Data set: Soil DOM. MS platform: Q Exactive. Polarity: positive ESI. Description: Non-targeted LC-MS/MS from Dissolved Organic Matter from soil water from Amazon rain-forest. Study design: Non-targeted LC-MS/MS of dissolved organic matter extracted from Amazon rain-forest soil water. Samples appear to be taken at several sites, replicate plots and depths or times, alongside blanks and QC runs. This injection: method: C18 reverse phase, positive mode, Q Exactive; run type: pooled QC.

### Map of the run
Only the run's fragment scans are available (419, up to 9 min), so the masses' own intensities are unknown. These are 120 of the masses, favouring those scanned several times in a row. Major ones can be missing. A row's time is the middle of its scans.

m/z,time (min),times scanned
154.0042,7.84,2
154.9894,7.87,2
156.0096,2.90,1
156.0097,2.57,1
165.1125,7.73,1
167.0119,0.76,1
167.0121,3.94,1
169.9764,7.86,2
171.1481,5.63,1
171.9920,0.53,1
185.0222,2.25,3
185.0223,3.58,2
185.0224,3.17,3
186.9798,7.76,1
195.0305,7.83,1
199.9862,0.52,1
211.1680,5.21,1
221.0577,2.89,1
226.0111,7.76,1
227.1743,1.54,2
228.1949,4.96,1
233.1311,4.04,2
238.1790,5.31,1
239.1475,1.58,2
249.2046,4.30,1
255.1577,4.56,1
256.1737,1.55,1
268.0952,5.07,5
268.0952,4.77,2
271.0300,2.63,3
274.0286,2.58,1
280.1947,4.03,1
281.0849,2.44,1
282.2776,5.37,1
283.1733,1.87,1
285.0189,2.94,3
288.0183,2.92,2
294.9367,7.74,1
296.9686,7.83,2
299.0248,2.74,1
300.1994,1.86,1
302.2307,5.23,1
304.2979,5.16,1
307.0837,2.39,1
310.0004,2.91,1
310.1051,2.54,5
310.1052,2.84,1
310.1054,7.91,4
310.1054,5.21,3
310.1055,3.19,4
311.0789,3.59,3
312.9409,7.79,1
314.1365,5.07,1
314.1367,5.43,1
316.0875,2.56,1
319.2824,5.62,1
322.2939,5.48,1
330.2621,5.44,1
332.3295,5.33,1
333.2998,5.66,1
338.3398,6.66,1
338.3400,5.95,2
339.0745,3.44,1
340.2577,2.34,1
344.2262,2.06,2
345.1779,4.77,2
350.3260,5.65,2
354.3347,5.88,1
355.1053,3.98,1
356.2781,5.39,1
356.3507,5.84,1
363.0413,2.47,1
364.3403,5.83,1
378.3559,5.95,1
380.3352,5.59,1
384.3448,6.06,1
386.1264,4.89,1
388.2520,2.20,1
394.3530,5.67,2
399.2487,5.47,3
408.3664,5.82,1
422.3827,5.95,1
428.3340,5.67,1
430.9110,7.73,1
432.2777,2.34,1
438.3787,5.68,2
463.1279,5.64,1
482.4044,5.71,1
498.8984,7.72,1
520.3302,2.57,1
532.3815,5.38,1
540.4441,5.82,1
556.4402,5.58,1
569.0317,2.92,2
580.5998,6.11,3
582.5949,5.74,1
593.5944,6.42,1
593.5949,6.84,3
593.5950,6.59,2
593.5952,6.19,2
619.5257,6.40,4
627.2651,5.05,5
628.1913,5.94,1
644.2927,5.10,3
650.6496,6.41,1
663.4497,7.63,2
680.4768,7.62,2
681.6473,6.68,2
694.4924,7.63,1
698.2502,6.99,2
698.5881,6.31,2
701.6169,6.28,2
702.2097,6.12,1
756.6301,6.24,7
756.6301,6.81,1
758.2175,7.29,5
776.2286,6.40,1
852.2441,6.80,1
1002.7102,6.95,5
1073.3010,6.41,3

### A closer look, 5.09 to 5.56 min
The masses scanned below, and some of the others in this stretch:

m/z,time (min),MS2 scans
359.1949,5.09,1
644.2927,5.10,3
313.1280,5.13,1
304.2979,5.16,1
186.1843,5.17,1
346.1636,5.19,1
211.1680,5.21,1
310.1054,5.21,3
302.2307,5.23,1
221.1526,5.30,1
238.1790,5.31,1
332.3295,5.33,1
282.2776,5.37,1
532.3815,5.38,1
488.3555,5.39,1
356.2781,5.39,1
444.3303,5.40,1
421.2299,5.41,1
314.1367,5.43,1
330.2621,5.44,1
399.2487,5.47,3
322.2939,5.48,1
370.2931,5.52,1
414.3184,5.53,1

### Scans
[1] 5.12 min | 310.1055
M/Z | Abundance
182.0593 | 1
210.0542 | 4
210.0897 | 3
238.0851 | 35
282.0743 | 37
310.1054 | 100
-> Peaks explained: 282.0743 C16H12NO4+, 238.0851 C15H12NO2+. Ion formula probably C18H16NO4+.

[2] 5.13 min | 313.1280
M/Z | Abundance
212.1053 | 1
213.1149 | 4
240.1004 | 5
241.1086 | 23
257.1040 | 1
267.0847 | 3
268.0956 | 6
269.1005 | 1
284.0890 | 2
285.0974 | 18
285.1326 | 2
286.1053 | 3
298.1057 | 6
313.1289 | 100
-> Assigned product ions: 285.1326 C15H17N4O2+, 285.0974 C14H13N4O3+, 240.1004 C15H14NO2+, 212.1053 C14H14NO+. The ion is best explained as C16H17N4O3+.

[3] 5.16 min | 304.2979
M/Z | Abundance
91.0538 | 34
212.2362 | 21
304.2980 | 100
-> Assigned ions: 212.2362 C14H30N+, 91.0538 C7H7+. Benzododecinium, CCCCCCCCCCCC[N+](C)(C)Cc1ccccc1 or a close isomer (C21H38N, [M]+). Class: Benzene and substituted derivatives.

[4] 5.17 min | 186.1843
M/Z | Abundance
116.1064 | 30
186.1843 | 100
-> C11H24NO+; most likely C11H23NO as [M+H]+. No structure assigned.

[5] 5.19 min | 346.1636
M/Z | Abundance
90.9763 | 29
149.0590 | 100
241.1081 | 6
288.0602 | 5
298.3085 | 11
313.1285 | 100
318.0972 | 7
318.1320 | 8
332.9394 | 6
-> Peaks explained: 318.1320 C17H20NO5+, 149.0590 C9H9O2+. Ion formula probably C19H24NO5+.

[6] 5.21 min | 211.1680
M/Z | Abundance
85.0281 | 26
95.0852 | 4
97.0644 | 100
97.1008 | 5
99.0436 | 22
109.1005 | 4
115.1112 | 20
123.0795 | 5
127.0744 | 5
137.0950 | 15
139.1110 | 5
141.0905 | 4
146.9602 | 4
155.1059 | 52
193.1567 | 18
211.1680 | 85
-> Assigned product ions: 193.1567 C13H21O+, 155.1059 C9H15O2+, 115.1112 C7H15O+, 99.0436 C5H7O2+, 97.0644 C6H9O+, 85.0281 C4H5O2+. The ion is C13H23O2+.

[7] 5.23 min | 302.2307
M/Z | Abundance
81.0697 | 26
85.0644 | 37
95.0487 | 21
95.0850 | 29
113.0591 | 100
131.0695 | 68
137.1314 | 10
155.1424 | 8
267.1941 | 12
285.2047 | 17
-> Assigned product ions: 131.0695 C6H11O3+, 113.0591 C6H9O2+, 95.0850 C7H11+, 95.0487 C6H7O+, 85.0644 C5H9O+, 81.0697 C6H9+. The ion is C16H32NO4+.

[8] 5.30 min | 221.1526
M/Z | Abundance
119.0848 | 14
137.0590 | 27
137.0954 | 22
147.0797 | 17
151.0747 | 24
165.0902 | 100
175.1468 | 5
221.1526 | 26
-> Assigned product ions: 165.0902 C10H13O2+, 137.0590 C8H9O2+. The ion is C14H21O2+.

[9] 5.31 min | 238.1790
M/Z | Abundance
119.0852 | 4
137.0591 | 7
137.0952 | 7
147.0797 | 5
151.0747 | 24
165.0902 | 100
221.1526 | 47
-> Peaks explained: 221.1526 C14H21O2+, 165.0902 C10H13O2+, 151.0747 C9H11O2+, 137.0952 C9H13O+, 137.0591 C8H9O2+. The ion is C14H24NO2+.

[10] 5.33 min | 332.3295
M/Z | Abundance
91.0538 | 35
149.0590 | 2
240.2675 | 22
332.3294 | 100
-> Fragments: 240.2675 C16H34N+, 91.0538 C7H7+. Benzyl-dimethyl-tetradecylammonium, CCCCCCCCCCCCCC[N+](C)(C)Cc1ccccc1 or a close isomer (C23H42N, [M]+).

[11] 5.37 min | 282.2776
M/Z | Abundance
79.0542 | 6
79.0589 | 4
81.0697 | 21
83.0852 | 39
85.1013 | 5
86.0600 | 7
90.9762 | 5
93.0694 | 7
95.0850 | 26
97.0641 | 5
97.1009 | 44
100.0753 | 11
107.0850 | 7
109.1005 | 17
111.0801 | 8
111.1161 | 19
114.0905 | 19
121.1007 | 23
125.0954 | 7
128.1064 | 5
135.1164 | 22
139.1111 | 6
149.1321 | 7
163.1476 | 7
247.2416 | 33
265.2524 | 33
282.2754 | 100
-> The precursor loses H3N (ammonia) to 265.2524. Level 3: C18H35NO | [M+H]+ | FA 18:1 amide or isomer. The chain is known only by its carbons and double bonds.

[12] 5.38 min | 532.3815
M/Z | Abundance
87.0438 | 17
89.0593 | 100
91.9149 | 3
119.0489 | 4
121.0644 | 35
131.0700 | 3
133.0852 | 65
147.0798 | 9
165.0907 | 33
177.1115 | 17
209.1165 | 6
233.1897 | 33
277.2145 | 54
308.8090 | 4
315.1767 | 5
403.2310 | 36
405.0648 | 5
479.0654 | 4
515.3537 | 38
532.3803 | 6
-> Assigned product ions: 515.3537 C28H51O8+, 403.2310 C20H35O8+, 277.2145 C18H29O2+, 233.1897 C16H25O+, 165.0907 C10H13O2+, 121.0644 C8H9O+. [M+NH4]+ of C28H50O8, probably CC(C)(C)CC(C)(C)c1ccc(OCCOCCOCCOCCOCCOCCOCCO)cc1. Class: Benzene and substituted derivatives.
Possible structures for C28H50O8 [M+NH4]+ (probability):
- CC(C)(C)CC(C)(C)c1ccc(OCCOCCOCCOCCOCCOCCOCCO)cc1, p=77%
- none of these, p=23%

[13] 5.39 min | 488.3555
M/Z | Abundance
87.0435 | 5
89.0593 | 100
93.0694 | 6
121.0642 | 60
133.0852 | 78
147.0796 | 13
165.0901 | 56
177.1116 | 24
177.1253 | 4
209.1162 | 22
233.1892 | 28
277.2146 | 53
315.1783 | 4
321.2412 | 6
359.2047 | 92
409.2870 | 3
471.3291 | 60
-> Peaks explained: 471.3291 C26H47O7+, 359.2047 C18H31O7+, 121.0642 C8H9O+. [M+NH4]+ of C26H46O7, probably CC(C)(C)CC(C)(C)c1ccc(OCCOCCOCCOCCOCCOCCO)cc1. Class: Benzene and substituted derivatives.
Possible structures for C26H46O7 [M+NH4]+ (probability):
- CC(C)(C)CC(C)(C)c1ccc(OCCOCCOCCOCCOCCOCCO)cc1, p=77%
- none of these, p=23%

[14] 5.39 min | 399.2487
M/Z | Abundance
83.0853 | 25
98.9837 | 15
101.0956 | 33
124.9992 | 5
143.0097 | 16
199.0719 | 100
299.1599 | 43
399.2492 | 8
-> Peaks explained: 299.1599 C12H28O6P+, 199.0719 C6H16O5P+, 143.0097 C2H8O5P+, 101.0956 C6H13O+, 98.9837 H4O4P+, 83.0853 C6H11+. Neutral formula C18H39O7P ([M+H]+); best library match Tri(butoxyethyl)phosphate, SMILES CCCCOCCOP(=O)(OCCOCCCC)OCCOCCCC. A positional isomer or stereoisomer could give the same spectrum.

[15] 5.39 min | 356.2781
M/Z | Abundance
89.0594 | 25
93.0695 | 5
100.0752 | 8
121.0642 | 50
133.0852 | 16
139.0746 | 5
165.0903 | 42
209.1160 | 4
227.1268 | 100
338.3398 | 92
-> Assigned product ions: 227.1268 C12H19O4+, 165.0903 C10H13O2+, 121.0642 C8H9O+. Tentatively CC(C)(C)CC(C)(C)c1ccc(OCCOCCOCCO)cc1 (C20H34O4, [M+NH4]+).
Possible structures for C20H34O4 [M+NH4]+ (probability):
- CC(C)(C)CC(C)(C)c1ccc(OCCOCCOCCO)cc1, p=61%
- CCCCCC(C)(C)c1ccc(OCCOCCOCCO)cc1, p=6%
- none of these, p=33%

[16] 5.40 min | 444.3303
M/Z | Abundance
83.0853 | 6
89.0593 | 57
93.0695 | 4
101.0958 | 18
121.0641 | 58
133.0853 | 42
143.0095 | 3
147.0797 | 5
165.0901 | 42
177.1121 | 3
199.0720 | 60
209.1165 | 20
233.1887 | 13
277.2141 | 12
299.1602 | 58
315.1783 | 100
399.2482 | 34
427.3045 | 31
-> Fragment formulas: 427.3045 C24H43O6+, 315.1783 C16H27O6+, 209.1165 C12H17O3+, 165.0901 C10H13O2+, 121.0641 C8H9O+, 101.0958 C6H13O+. [M+NH4]+ of C24H42O6; a weak lead is CC(C)(C)CC(C)(C)c1ccc(OCCOCCOCCOCCOCCO)cc1 or something close to it. Class: Benzene and substituted derivatives.
Possible structures for C24H42O6 [M+NH4]+ (probability):
- CC(C)(C)CC(C)(C)c1ccc(OCCOCCOCCOCCOCCO)cc1, p=35%
- none of these, p=65%

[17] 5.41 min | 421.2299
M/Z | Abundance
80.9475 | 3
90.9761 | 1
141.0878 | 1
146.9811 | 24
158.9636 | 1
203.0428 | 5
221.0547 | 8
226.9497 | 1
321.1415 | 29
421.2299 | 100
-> Elutes with scan 14, and the two masses fit one molecule, C18H39O7P, as [M+H]+ there and [M+Na]+ here. That would make the ion C18H39NaO7P+.
Possible structures for C18H39O7P [M+Na]+ (probability):
- Tri(butoxyethyl)phosphate, CCCCOCCOP(=O)(OCCOCCCC)OCCOCCCC, p=17%
- none of these, p=83%

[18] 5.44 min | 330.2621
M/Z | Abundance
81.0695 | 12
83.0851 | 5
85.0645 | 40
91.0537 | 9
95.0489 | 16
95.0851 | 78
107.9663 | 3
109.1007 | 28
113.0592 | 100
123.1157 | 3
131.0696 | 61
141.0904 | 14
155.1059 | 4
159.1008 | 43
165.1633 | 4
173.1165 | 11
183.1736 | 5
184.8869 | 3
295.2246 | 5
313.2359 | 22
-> Fragments: 131.0696 C6H11O3+, 113.0592 C6H9O2+, 95.0851 C7H11+. The ion is C18H36NO4+.

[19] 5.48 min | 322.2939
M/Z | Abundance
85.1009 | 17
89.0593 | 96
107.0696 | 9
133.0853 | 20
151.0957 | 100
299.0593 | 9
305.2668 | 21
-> Assigned product ions: 305.2668 C17H37O4+, 151.0957 C6H15O4+, 107.0696 C4H11O3+, 85.1009 C6H13+. C17H40NO4+; most likely C17H36O4 as [M+NH4]+. No structure assigned. Class: Organooxygen compounds.
Possible structures for C17H36O4 [M+NH4]+ (probability):
- 2-[2-(2-undecoxyethoxy)ethoxy]ethanol, CCCCCCCCCCCOCCOCCOCCO, p=54%
- 2-[2-[2-(9-methyldecoxy)ethoxy]ethoxy]ethanol, CC(C)CCCCCCCCOCCOCCOCCO, p=7%
- none of these, p=39%

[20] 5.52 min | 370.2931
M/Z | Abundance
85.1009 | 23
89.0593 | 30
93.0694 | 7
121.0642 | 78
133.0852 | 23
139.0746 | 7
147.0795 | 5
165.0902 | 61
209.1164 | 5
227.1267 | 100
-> Peaks explained: 227.1267 C12H19O4+, 165.0902 C10H13O2+, 139.0746 C8H11O2+, 121.0642 C8H9O+, 93.0694 C7H9+, 85.1009 C6H13+. C21H40NO4+; most likely C21H36O4 as [M+NH4]+. No structure assigned.
Possible structures for C21H36O4 [M+NH4]+ (probability):
- CCCCCCC(C)(C)c1ccc(OCCOCCOCCO)cc1, p=29%
- none of these, p=71%

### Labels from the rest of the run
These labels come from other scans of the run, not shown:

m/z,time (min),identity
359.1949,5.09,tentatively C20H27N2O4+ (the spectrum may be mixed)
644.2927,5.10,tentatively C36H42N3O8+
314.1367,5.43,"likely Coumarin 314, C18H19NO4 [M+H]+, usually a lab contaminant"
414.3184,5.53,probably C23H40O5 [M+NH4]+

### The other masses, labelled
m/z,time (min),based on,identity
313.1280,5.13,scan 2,C16H17N4O3+
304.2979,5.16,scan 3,"Benzododecinium or an isomer, C21H38N [M]+, usually a lab contaminant"
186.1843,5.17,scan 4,probably C11H23NO [M+H]+
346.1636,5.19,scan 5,tentatively C19H24NO5+
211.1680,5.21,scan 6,C13H23O2+
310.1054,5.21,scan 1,tentatively C18H16NO4+
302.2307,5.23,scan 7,C16H32NO4+
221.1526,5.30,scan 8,C14H21O2+
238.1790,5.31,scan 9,C14H24NO2+
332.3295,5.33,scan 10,"Benzyl-dimethyl-tetradecylammonium or an isomer, C23H42N [M]+, usually a lab contaminant"
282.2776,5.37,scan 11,"tentatively FA 18:1 amide or an isomer, C18H35NO [M+H]+, usually a lab contaminant"
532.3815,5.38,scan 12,"likely CC(C)(C)CC(C)(C)c1ccc(OCCOCCOCCOCCOCCOCCOCCO)cc1, C28H50O8 [M+NH4]+, usually a lab contaminant"
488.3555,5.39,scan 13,"likely CC(C)(C)CC(C)(C)c1ccc(OCCOCCOCCOCCOCCOCCO)cc1, C26H46O7 [M+NH4]+, usually a lab contaminant"
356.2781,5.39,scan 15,"tentatively CC(C)(C)CC(C)(C)c1ccc(OCCOCCOCCO)cc1, C20H34O4 [M+NH4]+, usually a lab contaminant"
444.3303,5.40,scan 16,"tentatively CC(C)(C)CC(C)(C)c1ccc(OCCOCCOCCOCCOCCO)cc1 or an isomer, C24H42O6 [M+NH4]+, usually a lab contaminant"
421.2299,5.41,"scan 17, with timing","probably [M+Na]+ of the molecule that gives 399.2487 (putatively Tri(butoxyethyl)phosphate), usually a lab contaminant"
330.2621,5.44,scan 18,C18H36NO4+
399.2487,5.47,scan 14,"putatively Tri(butoxyethyl)phosphate, C18H39O7P [M+H]+, usually a lab contaminant"
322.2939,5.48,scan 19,probably C17H36O4 [M+NH4]+
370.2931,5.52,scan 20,probably C21H36O4 [M+NH4]+

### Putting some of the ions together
- At 5.47 min, 2 masses probably come from one molecule, putatively Tri(butoxyethyl)phosphate (C18H39O7P), usually a lab contaminant: 399.2487 [M+H]+ and 421.2299 [M+Na]+.